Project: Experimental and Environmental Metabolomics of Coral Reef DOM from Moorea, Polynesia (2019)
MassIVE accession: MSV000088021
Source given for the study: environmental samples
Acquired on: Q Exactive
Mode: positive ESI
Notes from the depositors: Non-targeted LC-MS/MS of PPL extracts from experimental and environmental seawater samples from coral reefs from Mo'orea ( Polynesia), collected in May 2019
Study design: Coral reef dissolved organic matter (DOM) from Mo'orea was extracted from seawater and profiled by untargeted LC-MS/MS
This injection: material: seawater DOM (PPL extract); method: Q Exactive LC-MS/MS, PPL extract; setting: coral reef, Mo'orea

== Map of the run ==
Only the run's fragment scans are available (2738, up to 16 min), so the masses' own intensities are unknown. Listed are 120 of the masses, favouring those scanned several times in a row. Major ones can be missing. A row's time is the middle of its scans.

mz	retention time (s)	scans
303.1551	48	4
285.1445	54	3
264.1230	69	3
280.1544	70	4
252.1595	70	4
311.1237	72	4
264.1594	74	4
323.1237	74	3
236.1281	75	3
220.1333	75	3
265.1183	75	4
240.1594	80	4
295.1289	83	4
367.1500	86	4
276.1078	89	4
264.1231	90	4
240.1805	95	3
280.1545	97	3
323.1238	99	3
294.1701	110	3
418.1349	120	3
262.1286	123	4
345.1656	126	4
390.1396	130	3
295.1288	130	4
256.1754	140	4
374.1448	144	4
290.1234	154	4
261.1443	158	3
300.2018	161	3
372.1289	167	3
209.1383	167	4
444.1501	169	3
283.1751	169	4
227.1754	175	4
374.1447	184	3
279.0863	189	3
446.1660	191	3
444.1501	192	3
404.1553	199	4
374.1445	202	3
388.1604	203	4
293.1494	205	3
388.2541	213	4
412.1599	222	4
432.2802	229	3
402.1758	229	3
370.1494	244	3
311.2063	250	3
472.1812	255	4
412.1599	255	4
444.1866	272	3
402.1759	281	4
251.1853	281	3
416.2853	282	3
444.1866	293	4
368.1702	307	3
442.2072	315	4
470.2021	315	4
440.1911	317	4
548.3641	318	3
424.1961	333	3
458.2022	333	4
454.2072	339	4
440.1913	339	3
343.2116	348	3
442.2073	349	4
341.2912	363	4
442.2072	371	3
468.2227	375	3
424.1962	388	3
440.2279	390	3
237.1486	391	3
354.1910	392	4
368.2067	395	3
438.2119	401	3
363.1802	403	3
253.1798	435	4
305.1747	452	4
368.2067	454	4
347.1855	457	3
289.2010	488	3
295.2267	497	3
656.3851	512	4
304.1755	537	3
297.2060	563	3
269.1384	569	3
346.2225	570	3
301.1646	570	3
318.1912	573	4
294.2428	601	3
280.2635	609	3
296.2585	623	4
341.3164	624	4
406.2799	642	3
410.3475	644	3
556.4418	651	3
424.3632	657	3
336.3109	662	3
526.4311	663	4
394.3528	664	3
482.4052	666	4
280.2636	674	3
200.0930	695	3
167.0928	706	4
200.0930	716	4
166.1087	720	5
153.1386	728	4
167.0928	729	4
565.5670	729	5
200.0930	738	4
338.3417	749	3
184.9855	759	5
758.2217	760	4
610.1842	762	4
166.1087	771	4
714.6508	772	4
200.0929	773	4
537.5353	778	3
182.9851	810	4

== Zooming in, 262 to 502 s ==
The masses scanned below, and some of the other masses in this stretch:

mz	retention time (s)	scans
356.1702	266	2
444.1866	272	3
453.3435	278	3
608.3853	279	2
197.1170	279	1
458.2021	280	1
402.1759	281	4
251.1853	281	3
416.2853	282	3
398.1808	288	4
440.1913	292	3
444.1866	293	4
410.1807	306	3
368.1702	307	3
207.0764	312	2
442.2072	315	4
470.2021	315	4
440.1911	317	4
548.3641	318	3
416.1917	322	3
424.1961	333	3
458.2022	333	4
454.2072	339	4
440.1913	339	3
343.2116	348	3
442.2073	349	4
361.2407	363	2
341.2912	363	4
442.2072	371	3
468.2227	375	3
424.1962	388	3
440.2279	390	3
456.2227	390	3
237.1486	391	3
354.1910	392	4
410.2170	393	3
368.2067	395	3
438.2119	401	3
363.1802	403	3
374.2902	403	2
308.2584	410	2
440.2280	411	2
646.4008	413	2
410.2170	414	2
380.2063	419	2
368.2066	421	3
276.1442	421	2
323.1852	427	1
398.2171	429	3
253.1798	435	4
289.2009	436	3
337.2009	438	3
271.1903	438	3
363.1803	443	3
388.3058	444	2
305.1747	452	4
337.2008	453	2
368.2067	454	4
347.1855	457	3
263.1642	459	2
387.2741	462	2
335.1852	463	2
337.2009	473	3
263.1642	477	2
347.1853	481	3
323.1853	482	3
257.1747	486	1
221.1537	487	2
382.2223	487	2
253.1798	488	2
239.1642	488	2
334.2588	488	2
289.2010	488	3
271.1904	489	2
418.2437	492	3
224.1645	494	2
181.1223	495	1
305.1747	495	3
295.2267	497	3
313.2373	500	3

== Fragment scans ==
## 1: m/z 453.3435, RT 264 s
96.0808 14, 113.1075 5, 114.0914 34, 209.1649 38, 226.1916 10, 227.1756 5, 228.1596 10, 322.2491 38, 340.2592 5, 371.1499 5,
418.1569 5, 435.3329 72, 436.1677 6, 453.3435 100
The ion is C24H45N4O4+. Confidence 0.99. Likely class: Lactams.
Peak formulas, by exact mass:
  96.0808: C6H10N+
  113.1075: C6H13N2+
  114.0914: C6H12NO+
  209.1649: C12H21N2O+
  226.1916: C12H24N3O+
  227.1756: C12H23N2O2+
  228.1596: C12H22NO3+
  322.2491: C18H32N3O2+
  340.2592: C18H34N3O3+
  435.3329: C24H43N4O3+ loss of H2O
  453.3435: C24H45N4O4+ (precursor)

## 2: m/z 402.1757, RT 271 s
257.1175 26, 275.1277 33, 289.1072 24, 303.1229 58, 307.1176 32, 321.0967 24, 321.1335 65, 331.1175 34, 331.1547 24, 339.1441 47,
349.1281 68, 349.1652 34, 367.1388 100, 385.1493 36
Ion C18H28NO9+, likely [M+NH4]+ of C18H24O9; structure open. Confidence 0.98.
Peak formulas, by exact mass:
  257.1175: C16H17O3+
  275.1277: C16H19O4+
  289.1072: C16H17O5+
  303.1229: C17H19O5+
  307.1176: C16H19O6+
  321.0967: C16H17O7+
  321.1335: C17H21O6+
  331.1175: C18H19O6+
  339.1441: C17H23O7+ loss of CH5NO2
  349.1281: C18H21O7+ loss of 2 H2O + NH3
  367.1388: C18H23O8+ loss of H2O + NH3
  385.1493: C18H25O9+ loss of NH3

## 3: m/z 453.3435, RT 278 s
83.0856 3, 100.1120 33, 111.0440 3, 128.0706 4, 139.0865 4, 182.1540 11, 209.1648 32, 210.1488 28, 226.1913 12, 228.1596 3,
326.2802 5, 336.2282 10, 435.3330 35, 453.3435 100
The ion is C24H45N4O4+. Confidence 1.00.
Peak formulas, by exact mass:
  83.0856: C6H11+
  100.1120: C6H14N+
  111.0440: C6H7O2+
  128.0706: C6H10NO2+
  139.0865: C7H11N2O+
  182.1540: C11H20NO+
  209.1648: C12H21N2O+
  210.1488: C12H20NO2+
  226.1913: C12H24N3O+
  228.1596: C12H22NO3+
  326.2802: C18H36N3O2+
  336.2282: C18H30N3O3+
  435.3330: C24H43N4O3+ loss of H2O
  453.3435: C24H45N4O4+ (precursor)

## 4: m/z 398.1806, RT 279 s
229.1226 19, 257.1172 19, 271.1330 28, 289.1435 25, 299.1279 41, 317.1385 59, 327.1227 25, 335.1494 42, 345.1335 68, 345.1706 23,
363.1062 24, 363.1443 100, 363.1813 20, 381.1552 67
Ion C19H28NO8+, likely [M+NH4]+ of C19H24O8; structure open. Confidence 0.97.
Peak formulas, by exact mass:
  229.1226: C15H17O2+
  257.1172: C16H17O3+
  271.1330: C17H19O3+
  289.1435: C17H21O4+
  299.1279: C18H19O4+
  317.1385: C18H21O5+
  327.1227: C19H19O5+
  335.1494: C18H23O6+ loss of CH5NO2
  345.1335: C19H21O6+ loss of 2 H2O + NH3
  363.1443: C19H23O7+ loss of H2O + NH3
  381.1552: C19H25O8+ loss of NH3

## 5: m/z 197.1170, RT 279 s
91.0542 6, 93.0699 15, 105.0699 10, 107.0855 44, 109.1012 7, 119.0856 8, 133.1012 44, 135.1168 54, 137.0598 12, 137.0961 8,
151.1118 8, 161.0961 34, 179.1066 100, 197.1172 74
Putatively Loliolide (C11H16O3, [M+H]+): CC1(C)CC(O)CC2(C)OC(=O)C=C12.
Peak formulas, by exact mass:
  91.0542: C7H7+
  93.0699: C7H9+
  105.0699: C8H9+ loss of C3H8O3
  107.0855: C8H11+ loss of C3H6O3
  109.1012: C8H13+ loss of C3H4O3
  119.0856: C9H11+ loss of C2H6O3
  133.1012: C10H13+ loss of CH2O2 + H2O
  135.1168: C10H15+ loss of CH2O3
  137.0598: C8H9O2+ loss of C3H8O
  137.0961: C9H13O+ loss of C2H4O2
  151.1118: C10H15O+ loss of CH2O2
  161.0961: C11H13O+ loss of 2 H2O
  179.1066: C11H15O2+ loss of H2O
  197.1172: C11H17O3+ (precursor)

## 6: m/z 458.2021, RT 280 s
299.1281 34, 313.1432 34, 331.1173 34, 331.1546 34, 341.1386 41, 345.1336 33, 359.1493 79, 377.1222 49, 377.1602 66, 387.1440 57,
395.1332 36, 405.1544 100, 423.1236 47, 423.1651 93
Ion C21H32NO10+, likely [M+NH4]+ of C21H28O10; structure open. Confidence 0.96.
Peak formulas, by exact mass:
  299.1281: C18H19O4+
  313.1432: C19H21O4+
  331.1173: C18H19O6+
  331.1546: C19H23O5+
  341.1386: C20H21O5+
  345.1336: C19H21O6+
  359.1493: C20H23O6+
  377.1222: C19H21O8+
  377.1602: C20H25O7+
  387.1440: C21H23O7+
  395.1332: C19H23O9+
  405.1544: C21H25O8+ loss of 2 H2O + NH3
  423.1651: C21H27O9+ loss of H2O + NH3

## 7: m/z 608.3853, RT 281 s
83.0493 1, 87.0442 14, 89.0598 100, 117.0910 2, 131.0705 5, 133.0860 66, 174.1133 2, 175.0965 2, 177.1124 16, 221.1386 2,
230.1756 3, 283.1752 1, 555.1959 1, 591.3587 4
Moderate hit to HO-PEG13-OH, OCCOCCOCCOCCOCCOCCOCCOCCOCCOCCOCCOCCOCCO; C26H54O14 as [M+NH4]+. The formula is firmer than the structure.
Peak formulas, by exact mass:
  87.0442: C4H7O2+
  89.0598: C4H9O2+
  117.0910: C6H13O2+
  133.0860: C6H13O3+
  177.1124: C8H17O4+
  221.1386: C10H21O5+

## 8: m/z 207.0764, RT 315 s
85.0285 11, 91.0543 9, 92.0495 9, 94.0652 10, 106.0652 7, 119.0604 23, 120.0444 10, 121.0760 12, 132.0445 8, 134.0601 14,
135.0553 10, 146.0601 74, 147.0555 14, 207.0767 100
Ion C10H11N2O3+, likely [M+H]+ of C10H10N2O3; structure open. Confidence 0.86.
Peak formulas, by exact mass:
  85.0285: C4H5O2+
  91.0543: C7H7+
  92.0495: C6H6N+
  94.0652: C6H8N+
  106.0652: C7H8N+
  119.0604: C7H7N2+ loss of C3H4O3
  120.0444: C7H6NO+ loss of C3H5NO2
  121.0760: C7H9N2+ loss of C3H2O3
  132.0445: C8H6NO+ loss of C2H5NO2
  134.0601: C8H8NO+ loss of C2H3NO2
  135.0553: C7H7N2O+ loss of C3H4O2
  146.0601: C9H8NO+ loss of CH3NO2
  147.0555: C8H7N2O+ loss of C2H4O2
  207.0767: C10H11N2O3+ (precursor)

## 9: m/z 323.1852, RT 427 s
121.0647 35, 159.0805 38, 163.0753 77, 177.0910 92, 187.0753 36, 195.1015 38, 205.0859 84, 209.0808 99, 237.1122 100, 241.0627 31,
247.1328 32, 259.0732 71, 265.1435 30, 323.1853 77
The ion is C18H27O5+. Confidence 0.99.
Peak formulas, by exact mass:
  121.0647: C8H9O+
  159.0805: C11H11O+
  163.0753: C10H11O2+
  177.0910: C11H13O2+
  195.1015: C11H15O3+
  205.0859: C12H13O3+
  209.0808: C11H13O4+
  237.1122: C13H17O4+ loss of C5H10O
  247.1328: C15H19O3+ loss of C3H8O2
  265.1435: C15H21O4+ loss of C3H6O
  323.1853: C18H27O5+ (precursor)

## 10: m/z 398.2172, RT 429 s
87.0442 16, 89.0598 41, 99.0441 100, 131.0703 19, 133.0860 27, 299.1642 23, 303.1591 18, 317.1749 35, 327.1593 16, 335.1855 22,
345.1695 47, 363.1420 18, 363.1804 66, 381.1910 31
Ion C20H32NO7+, likely [M+NH4]+ of C20H28O7; structure open. Confidence 0.97.
Peak formulas, by exact mass:
  87.0442: C4H7O2+
  89.0598: C4H9O2+
  99.0441: C5H7O2+
  131.0703: C6H11O3+
  133.0860: C6H13O3+
  299.1642: C19H23O3+
  303.1591: C18H23O4+
  317.1749: C19H25O4+
  327.1593: C20H23O4+
  335.1855: C19H27O5+ loss of CH5NO2
  345.1695: C20H25O5+ loss of 2 H2O + NH3
  363.1804: C20H27O6+ loss of H2O + NH3
  381.1910: C20H29O7+ loss of NH3

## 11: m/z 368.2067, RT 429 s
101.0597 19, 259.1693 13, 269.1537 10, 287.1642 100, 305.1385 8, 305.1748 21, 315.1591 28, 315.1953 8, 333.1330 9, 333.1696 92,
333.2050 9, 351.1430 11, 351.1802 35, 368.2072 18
Ion C19H30NO6+, likely [M+NH4]+ of C19H26O6; structure open. Confidence 0.97.
Peak formulas, by exact mass:
  101.0597: C5H9O2+
  259.1693: C17H23O2+
  269.1537: C18H21O2+
  287.1642: C18H23O3+
  305.1385: C17H21O5+
  305.1748: C18H25O4+ loss of CH5NO2
  315.1591: C19H23O4+ loss of 2 H2O + NH3
  333.1696: C19H25O5+ loss of H2O + NH3
  351.1802: C19H27O6+ loss of NH3
  368.2072: C19H30NO6+ (precursor)

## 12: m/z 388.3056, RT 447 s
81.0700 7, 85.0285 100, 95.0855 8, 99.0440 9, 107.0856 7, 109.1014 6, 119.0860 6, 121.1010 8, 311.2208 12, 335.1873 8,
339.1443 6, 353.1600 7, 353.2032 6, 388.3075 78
acylcarnitine; CAR 14:0;O; C21H41NO5; [M+H]+.
Peak formulas, by exact mass:
  81.0700: C6H9+
  85.0285: C4H5O2+
  95.0855: C7H11+
  99.0440: C5H7O2+
  107.0856: C8H11+
  109.1014: C8H13+
  119.0860: C9H11+
  121.1010: C9H13+
  311.2208: C18H31O4+
  388.3075: C21H42NO5+ (precursor)

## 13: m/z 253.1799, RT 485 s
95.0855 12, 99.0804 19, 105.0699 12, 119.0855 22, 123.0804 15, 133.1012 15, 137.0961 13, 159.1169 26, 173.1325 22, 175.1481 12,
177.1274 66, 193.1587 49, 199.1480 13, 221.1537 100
The ion is C15H25O3+. Confidence 1.00.
Peak formulas, by exact mass:
  95.0855: C7H11+
  99.0804: C6H11O+
  105.0699: C8H9+
  119.0855: C9H11+
  123.0804: C8H11O+
  133.1012: C10H13+
  137.0961: C9H13O+
  159.1169: C12H15+
  173.1325: C13H17+
  175.1481: C13H19+ loss of C2H6O3
  177.1274: C12H17O+ loss of C3H8O2
  193.1587: C13H21O+ loss of C2H4O2
  199.1480: C15H19+ loss of 3 H2O
  221.1537: C14H21O2+ loss of CH4O

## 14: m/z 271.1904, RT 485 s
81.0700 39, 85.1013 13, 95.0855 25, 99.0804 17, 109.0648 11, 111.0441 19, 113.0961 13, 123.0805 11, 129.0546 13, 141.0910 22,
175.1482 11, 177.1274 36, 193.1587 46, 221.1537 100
Ion C15H27O4+, likely [M+H]+ of C15H26O4; structure open. Confidence 0.86.
Peak formulas, by exact mass:
  81.0700: C6H9+
  85.1013: C6H13+
  95.0855: C7H11+
  99.0804: C6H11O+
  109.0648: C7H9O+
  111.0441: C6H7O2+
  113.0961: C7H13O+
  123.0805: C8H11O+
  129.0546: C6H9O3+
  141.0910: C8H13O2+
  175.1482: C13H19+
  177.1274: C12H17O+
  193.1587: C13H21O+ loss of C2H6O3
  221.1537: C14H21O2+

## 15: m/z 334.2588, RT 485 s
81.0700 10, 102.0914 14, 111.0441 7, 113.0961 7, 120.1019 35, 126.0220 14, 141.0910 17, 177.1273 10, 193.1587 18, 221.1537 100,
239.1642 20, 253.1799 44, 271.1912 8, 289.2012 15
The ion is C17H36NO5+. Confidence 0.97.
Peak formulas, by exact mass:
  81.0700: C6H9+
  111.0441: C6H7O2+
  113.0961: C7H13O+
  141.0910: C8H13O2+
  177.1273: C12H17O+
  221.1537: C14H21O2+
  239.1642: C14H23O3+
  253.1799: C15H25O3+
  271.1912: C15H27O4+
  289.2012: C15H29O5+ loss of C2H7N

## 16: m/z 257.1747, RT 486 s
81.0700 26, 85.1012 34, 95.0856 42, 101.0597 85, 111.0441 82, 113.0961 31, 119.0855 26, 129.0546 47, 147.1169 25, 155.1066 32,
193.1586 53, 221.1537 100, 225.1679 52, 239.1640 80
The ion is C14H25O4+. Confidence 1.00.
Peak formulas, by exact mass:
  81.0700: C6H9+
  85.1012: C6H13+
  95.0856: C7H11+
  101.0597: C5H9O2+
  111.0441: C6H7O2+
  113.0961: C7H13O+
  119.0855: C9H11+
  129.0546: C6H9O3+
  147.1169: C11H15+
  155.1066: C9H15O2+
  193.1586: C13H21O+ loss of CH2O2 + H2O
  221.1537: C14H21O2+ loss of 2 H2O
  239.1640: C14H23O3+ loss of H2O

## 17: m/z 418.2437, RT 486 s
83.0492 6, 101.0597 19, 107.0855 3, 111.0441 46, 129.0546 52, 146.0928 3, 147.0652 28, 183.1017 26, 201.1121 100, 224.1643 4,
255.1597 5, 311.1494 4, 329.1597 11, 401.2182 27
The ion is C20H36NO8+. Confidence 1.00.
Peak formulas, by exact mass:
  83.0492: C5H7O+
  101.0597: C5H9O2+
  111.0441: C6H7O2+
  129.0546: C6H9O3+
  147.0652: C6H11O4+
  183.1017: C10H15O3+
  201.1121: C10H17O4+
  255.1597: C14H23O4+
  329.1597: C16H25O7+ loss of C4H11NO
  401.2182: C20H33O8+ loss of NH3

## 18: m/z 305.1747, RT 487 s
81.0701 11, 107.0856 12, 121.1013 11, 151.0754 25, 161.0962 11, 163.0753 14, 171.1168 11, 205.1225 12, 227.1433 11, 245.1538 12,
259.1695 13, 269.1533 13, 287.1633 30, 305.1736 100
The ion is C18H25O4+. Confidence 0.99.
Peak formulas, by exact mass:
  81.0701: C6H9+
  107.0856: C8H11+
  121.1013: C9H13+
  151.0754: C9H11O2+
  161.0962: C11H13O+
  163.0753: C10H11O2+
  171.1168: C13H15+
  205.1225: C13H17O2+
  227.1433: C16H19O+ loss of C2H6O3
  245.1538: C16H21O2+ loss of C2H4O2
  259.1695: C17H23O2+ loss of CH2O2
  269.1533: C18H21O2+ loss of 2 H2O
  287.1633: C18H23O3+ loss of H2O
  305.1736: C18H25O4+ (precursor)

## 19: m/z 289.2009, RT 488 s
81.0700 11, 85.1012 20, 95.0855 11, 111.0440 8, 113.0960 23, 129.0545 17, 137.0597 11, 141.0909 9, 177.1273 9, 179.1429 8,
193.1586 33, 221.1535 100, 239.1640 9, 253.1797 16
Ion C15H29O5+, likely [M+H]+ of C15H28O5; structure open. Confidence 1.00.
Peak formulas, by exact mass:
  81.0700: C6H9+
  85.1012: C6H13+
  95.0855: C7H11+
  111.0440: C6H7O2+
  113.0960: C7H13O+
  129.0545: C6H9O3+
  137.0597: C8H9O2+
  141.0909: C8H13O2+
  177.1273: C12H17O+
  179.1429: C12H19O+
  193.1586: C13H21O+
  221.1535: C14H21O2+
  239.1640: C14H23O3+
  253.1797: C15H25O3+ loss of 2 H2O

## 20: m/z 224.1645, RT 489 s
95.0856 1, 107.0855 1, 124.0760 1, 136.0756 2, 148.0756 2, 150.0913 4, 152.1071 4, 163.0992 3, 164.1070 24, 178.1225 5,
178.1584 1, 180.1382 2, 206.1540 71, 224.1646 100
Ion C13H22NO2+, likely [M+H]+ of C13H21NO2; structure open. Confidence 0.86.
Peak formulas, by exact mass:
  150.0913: C9H12NO+ loss of C4H10O
  152.1071: C9H14NO+ loss of C4H8O
  164.1070: C10H14NO+ loss of C3H8O
  178.1225: C11H16NO+ loss of C2H6O
  206.1540: C13H20NO+ loss of H2O
  224.1646: C13H22NO2+ (precursor)

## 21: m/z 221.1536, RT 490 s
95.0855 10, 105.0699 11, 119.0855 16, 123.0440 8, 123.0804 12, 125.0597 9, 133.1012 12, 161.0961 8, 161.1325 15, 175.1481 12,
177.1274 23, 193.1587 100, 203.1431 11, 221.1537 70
The ion is C14H21O2+. Confidence 1.00.
Peak formulas, by exact mass:
  95.0855: C7H11+
  105.0699: C8H9+
  119.0855: C9H11+
  123.0440: C7H7O2+ loss of C7H14
  123.0804: C8H11O+ loss of C6H10O
  125.0597: C7H9O2+ loss of C7H12
  133.1012: C10H13+ loss of C4H8O2
  161.0961: C11H13O+ loss of C3H8O
  161.1325: C12H17+ loss of C2H4O2
  175.1481: C13H19+ loss of CH2O2
  177.1274: C12H17O+ loss of C2H4O
  193.1587: C13H21O+ loss of CO
  203.1431: C14H19O+ loss of H2O
  221.1537: C14H21O2+ (precursor)

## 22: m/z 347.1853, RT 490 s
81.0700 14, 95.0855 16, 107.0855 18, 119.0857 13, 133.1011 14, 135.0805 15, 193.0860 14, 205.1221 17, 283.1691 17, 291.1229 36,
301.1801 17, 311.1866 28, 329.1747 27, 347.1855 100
The ion is C20H27O5+. Confidence 1.00.
Peak formulas, by exact mass:
  81.0700: C6H9+
  95.0855: C7H11+
  107.0855: C8H11+
  119.0857: C9H11+
  133.1011: C10H13+
  135.0805: C9H11O+
  193.0860: C11H13O3+
  205.1221: C13H17O2+
  283.1691: C19H23O2+ loss of CH2O2 + H2O
  291.1229: C16H19O5+ loss of C4H8
  301.1801: C19H25O3+ loss of CH2O2
  329.1747: C20H25O4+ loss of H2O
  347.1855: C20H27O5+ (precursor)

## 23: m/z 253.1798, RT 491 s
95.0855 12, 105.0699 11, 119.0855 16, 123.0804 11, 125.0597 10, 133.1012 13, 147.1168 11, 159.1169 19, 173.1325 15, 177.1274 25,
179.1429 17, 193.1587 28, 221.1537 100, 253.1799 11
Elutes with scan 14, and the two masses fit one molecule, C15H26O4, as [M+H]+ there and [M+H-H2O]+ here. So this ion is probably C15H25O3+.
Peak formulas, by exact mass:
  95.0855: C7H11+
  105.0699: C8H9+
  119.0855: C9H11+
  123.0804: C8H11O+
  125.0597: C7H9O2+
  133.1012: C10H13+
  147.1168: C11H15+
  159.1169: C12H15+
  173.1325: C13H17+
  177.1274: C12H17O+ loss of C3H8O2
  179.1429: C12H19O+ loss of C3H6O2
  193.1587: C13H21O+ loss of C2H4O2
  221.1537: C14H21O2+ loss of CH4O
  253.1799: C15H25O3+ (precursor)

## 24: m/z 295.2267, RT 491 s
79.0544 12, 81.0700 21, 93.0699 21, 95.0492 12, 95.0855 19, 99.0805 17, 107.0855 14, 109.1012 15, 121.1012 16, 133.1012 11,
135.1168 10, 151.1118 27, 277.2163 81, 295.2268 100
The ion is C18H31O3+. Confidence 1.00. Likely class: Fatty Acyls.
Peak formulas, by exact mass:
  79.0544: C6H7+
  81.0700: C6H9+
  93.0699: C7H9+
  95.0492: C6H7O+
  95.0855: C7H11+
  99.0805: C6H11O+
  107.0855: C8H11+
  109.1012: C8H13+
  121.1012: C9H13+
  133.1012: C10H13+
  135.1168: C10H15+
  151.1118: C10H15O+
  277.2163: C18H29O2+ loss of H2O
  295.2268: C18H31O3+ (precursor)

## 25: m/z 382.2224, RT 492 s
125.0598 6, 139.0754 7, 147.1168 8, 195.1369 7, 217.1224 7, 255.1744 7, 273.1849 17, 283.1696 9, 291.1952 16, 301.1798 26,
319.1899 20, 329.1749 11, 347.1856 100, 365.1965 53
Ion C20H32NO6+, likely [M+NH4]+ of C20H28O6; structure open. Confidence 0.99.
Peak formulas, by exact mass:
  125.0598: C7H9O2+
  139.0754: C8H11O2+
  147.1168: C11H15+
  217.1224: C14H17O2+
  255.1744: C18H23O+
  273.1849: C18H25O2+
  283.1696: C19H23O2+
  291.1952: C18H27O3+ loss of C2H5NO3
  301.1798: C19H25O3+
  319.1899: C19H27O4+ loss of CH5NO2
  329.1749: C20H25O4+ loss of 2 H2O + NH3
  347.1856: C20H27O5+ loss of H2O + NH3
  365.1965: C20H29O6+ loss of NH3

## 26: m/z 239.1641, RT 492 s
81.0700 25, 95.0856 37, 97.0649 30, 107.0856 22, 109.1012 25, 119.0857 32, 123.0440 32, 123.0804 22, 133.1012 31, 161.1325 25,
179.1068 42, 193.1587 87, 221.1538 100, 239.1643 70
Ion C14H23O3+, likely [M+H]+ of C14H22O3; structure open. Confidence 0.87.
Peak formulas, by exact mass:
  81.0700: C6H9+
  95.0856: C7H11+
  97.0649: C6H9O+
  107.0856: C8H11+
  109.1012: C8H13+
  119.0857: C9H11+
  123.0440: C7H7O2+
  123.0804: C8H11O+
  133.1012: C10H13+
  161.1325: C12H17+ loss of C2H6O3
  179.1068: C11H15O2+ loss of C3H8O
  193.1587: C13H21O+ loss of CH2O2
  221.1538: C14H21O2+ loss of H2O
  239.1643: C14H23O3+ (precursor)

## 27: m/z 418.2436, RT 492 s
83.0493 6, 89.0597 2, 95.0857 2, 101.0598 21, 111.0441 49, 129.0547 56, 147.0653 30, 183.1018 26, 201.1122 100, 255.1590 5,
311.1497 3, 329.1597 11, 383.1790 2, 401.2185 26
The ion is C20H36NO8+. Confidence 1.00.
Peak formulas, by exact mass:
  83.0493: C5H7O+
  101.0598: C5H9O2+
  111.0441: C6H7O2+
  129.0547: C6H9O3+
  147.0653: C6H11O4+
  183.1018: C10H15O3+
  201.1122: C10H17O4+
  255.1590: C14H23O4+
  329.1597: C16H25O7+ loss of C4H11NO

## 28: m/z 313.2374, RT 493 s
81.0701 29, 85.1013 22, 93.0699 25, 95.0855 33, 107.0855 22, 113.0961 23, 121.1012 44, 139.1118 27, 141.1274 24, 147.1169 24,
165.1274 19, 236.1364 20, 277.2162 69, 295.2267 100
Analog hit: FA 18:2;O | [M+H]+ | delta +15.9949 | +O. Likely C18H32O4, observed as [M+H]+. The scaffold is a hypothesis.
Peak formulas, by exact mass:
  81.0701: C6H9+
  93.0699: C7H9+
  95.0855: C7H11+
  107.0855: C8H11+
  113.0961: C7H13O+
  121.1012: C9H13+
  139.1118: C9H15O+
  147.1169: C11H15+
  165.1274: C11H17O+
  277.2162: C18H29O2+ loss of 2 H2O
  295.2267: C18H31O3+ loss of H2O

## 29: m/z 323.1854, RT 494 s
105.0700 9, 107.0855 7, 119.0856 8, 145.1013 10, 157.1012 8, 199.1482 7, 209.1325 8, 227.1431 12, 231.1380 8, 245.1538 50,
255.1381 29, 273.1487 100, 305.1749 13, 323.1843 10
Ion C18H27O5+, likely [M+H]+ of C18H26O5; structure open. Confidence 0.90.
Peak formulas, by exact mass:
  105.0700: C8H9+
  107.0855: C8H11+
  119.0856: C9H11+
  145.1013: C11H13+
  157.1012: C12H13+
  199.1482: C15H19+
  209.1325: C16H17+
  227.1431: C16H19O+
  231.1380: C15H19O2+ loss of C3H8O3
  245.1538: C16H21O2+ loss of C2H6O3
  255.1381: C17H19O2+
  273.1487: C17H21O3+
  305.1749: C18H25O4+ loss of H2O
  323.1843: C18H27O5+ (precursor)

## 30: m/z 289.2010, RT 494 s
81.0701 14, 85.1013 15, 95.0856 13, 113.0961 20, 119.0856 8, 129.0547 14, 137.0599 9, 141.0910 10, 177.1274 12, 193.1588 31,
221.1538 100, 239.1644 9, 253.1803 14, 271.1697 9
Ion C15H29O5+, likely [M+H]+ of C15H28O5; structure open. Confidence 0.99.
Peak formulas, by exact mass:
  81.0701: C6H9+
  85.1013: C6H13+
  95.0856: C7H11+
  113.0961: C7H13O+
  119.0856: C9H11+
  129.0547: C6H9O3+
  137.0599: C8H9O2+
  141.0910: C8H13O2+
  177.1274: C12H17O+
  193.1588: C13H21O+
  221.1538: C14H21O2+
  239.1644: C14H23O3+
  253.1803: C15H25O3+ loss of 2 H2O

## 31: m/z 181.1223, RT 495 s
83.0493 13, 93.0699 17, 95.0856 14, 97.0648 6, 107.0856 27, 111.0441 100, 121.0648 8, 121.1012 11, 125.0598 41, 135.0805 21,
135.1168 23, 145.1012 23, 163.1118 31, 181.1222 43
The ion is C11H17O2+. Confidence 1.00.
Peak formulas, by exact mass:
  83.0493: C5H7O+ loss of C6H10O
  93.0699: C7H9+ loss of C4H8O2
  95.0856: C7H11+ loss of C4H6O2
  97.0648: C6H9O+ loss of C5H8O
  107.0856: C8H11+ loss of C3H6O2
  111.0441: C6H7O2+ loss of C5H10
  121.0648: C8H9O+ loss of C3H8O
  121.1012: C9H13+ loss of C2H4O2
  125.0598: C7H9O2+ loss of C4H8
  135.0805: C9H11O+ loss of C2H6O
  135.1168: C10H15+ loss of CH2O2
  145.1012: C11H13+ loss of 2 H2O
  163.1118: C11H15O+ loss of H2O
  181.1222: C11H17O2+ (precursor)

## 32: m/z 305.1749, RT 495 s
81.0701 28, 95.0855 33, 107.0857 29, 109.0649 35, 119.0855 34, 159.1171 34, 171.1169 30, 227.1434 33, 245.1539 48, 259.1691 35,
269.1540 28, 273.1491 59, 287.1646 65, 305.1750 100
The ion is C18H25O4+. Confidence 1.00.
Peak formulas, by exact mass:
  81.0701: C6H9+
  95.0855: C7H11+
  107.0857: C8H11+
  109.0649: C7H9O+
  119.0855: C9H11+
  159.1171: C12H15+
  171.1169: C13H15+
  227.1434: C16H19O+ loss of C2H6O3
  245.1539: C16H21O2+ loss of C2H4O2
  259.1691: C17H23O2+ loss of CH2O2
  269.1540: C18H21O2+ loss of 2 H2O
  273.1491: C17H21O3+ loss of CH4O
  287.1646: C18H23O3+ loss of H2O
  305.1750: C18H25O4+ (precursor)

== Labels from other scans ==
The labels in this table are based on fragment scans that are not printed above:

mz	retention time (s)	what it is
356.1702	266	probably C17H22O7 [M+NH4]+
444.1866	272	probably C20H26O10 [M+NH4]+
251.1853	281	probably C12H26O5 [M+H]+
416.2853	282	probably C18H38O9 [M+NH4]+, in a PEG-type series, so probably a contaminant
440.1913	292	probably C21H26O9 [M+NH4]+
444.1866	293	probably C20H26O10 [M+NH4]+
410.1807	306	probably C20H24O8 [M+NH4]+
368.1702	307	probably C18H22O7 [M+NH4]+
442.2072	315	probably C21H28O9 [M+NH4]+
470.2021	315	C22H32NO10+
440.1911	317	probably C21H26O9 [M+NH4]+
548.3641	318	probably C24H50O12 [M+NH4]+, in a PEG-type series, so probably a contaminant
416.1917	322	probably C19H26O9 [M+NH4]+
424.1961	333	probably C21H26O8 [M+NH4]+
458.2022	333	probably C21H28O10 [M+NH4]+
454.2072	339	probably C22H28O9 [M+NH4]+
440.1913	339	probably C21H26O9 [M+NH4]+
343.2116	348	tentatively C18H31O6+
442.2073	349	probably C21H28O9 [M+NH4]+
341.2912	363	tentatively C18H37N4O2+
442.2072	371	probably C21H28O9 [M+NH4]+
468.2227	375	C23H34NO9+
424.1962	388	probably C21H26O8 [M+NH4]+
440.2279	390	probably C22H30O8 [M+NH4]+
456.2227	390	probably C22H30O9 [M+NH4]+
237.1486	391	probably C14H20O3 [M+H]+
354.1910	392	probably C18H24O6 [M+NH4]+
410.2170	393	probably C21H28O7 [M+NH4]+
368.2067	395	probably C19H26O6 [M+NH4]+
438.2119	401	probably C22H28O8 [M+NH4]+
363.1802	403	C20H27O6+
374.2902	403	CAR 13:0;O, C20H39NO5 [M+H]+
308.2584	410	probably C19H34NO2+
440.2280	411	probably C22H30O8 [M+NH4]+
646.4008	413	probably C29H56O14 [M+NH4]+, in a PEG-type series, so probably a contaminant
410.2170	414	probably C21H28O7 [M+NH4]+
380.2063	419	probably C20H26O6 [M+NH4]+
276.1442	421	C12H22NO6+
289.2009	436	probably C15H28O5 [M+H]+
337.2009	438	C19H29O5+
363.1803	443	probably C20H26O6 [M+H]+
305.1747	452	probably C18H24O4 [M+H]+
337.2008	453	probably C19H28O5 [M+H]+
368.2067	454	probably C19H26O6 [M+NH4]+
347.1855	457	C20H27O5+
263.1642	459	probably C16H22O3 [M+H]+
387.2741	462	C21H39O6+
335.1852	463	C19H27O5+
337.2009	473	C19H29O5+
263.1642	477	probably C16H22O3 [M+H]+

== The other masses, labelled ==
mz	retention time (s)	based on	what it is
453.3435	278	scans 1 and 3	C24H45N4O4+
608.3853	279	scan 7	tentatively HO-PEG13-OH or an isomer, C26H54O14 [M+NH4]+, usually a lab contaminant
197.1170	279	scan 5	putatively Loliolide, C11H16O3 [M+H]+
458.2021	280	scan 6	probably C21H28O10 [M+NH4]+
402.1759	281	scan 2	probably C18H24O9 [M+NH4]+
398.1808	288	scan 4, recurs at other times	probably C19H24O8 [M+NH4]+ (perhaps background, or a peak's tail)
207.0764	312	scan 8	probably C10H10N2O3 [M+H]+
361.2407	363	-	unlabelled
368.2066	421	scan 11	probably C19H26O6 [M+NH4]+
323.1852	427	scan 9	C18H27O5+
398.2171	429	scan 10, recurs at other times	probably C20H28O7 [M+NH4]+ (perhaps background, or a peak's tail)
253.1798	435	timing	probably [M+H-2H2O]+ of the molecule that gives 289.2009 (C15H28O5)
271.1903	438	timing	probably [M+H-H2O]+ of the molecule that gives 289.2009 (C15H28O5)
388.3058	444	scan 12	CAR 14:0;O, C21H41NO5 [M+H]+
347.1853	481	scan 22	C20H27O5+
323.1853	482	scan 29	probably C18H26O5 [M+H]+
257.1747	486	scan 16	C14H25O4+
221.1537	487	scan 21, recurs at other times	C14H21O2+ (perhaps background, or a peak's tail)
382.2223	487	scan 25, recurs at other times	probably C20H28O6 [M+NH4]+ (perhaps background, or a peak's tail)
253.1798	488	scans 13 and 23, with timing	probably [M+H-2H2O]+ of the molecule that gives 289.2010 (C15H28O5)
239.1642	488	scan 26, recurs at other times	probably C14H22O3 [M+H]+ (perhaps background, or a peak's tail)
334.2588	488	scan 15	C17H36NO5+
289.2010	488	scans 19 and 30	probably C15H28O5 [M+H]+
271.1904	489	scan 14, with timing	probably [M+H-H2O]+ of the molecule that gives 289.2010 (C15H28O5)
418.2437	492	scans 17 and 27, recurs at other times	C20H36NO8+ (perhaps background, or a peak's tail)
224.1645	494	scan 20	probably C13H21NO2 [M+H]+
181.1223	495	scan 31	C11H17O2+
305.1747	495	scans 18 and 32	C18H25O4+
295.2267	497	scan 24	C18H31O3+
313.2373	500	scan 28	probably C18H32O4 [M+H]+

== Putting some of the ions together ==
- At 436 s, 3 masses probably come from one molecule, C15H28O5: 289.2009 [M+H]+, 271.1903 [M+H-H2O]+ and 253.1798 [M+H-2H2O]+.
- At 488 s, 3 masses probably come from one molecule, C15H28O5: 289.2010 [M+H]+, 271.1904 [M+H-H2O]+ and 253.1798 [M+H-2H2O]+.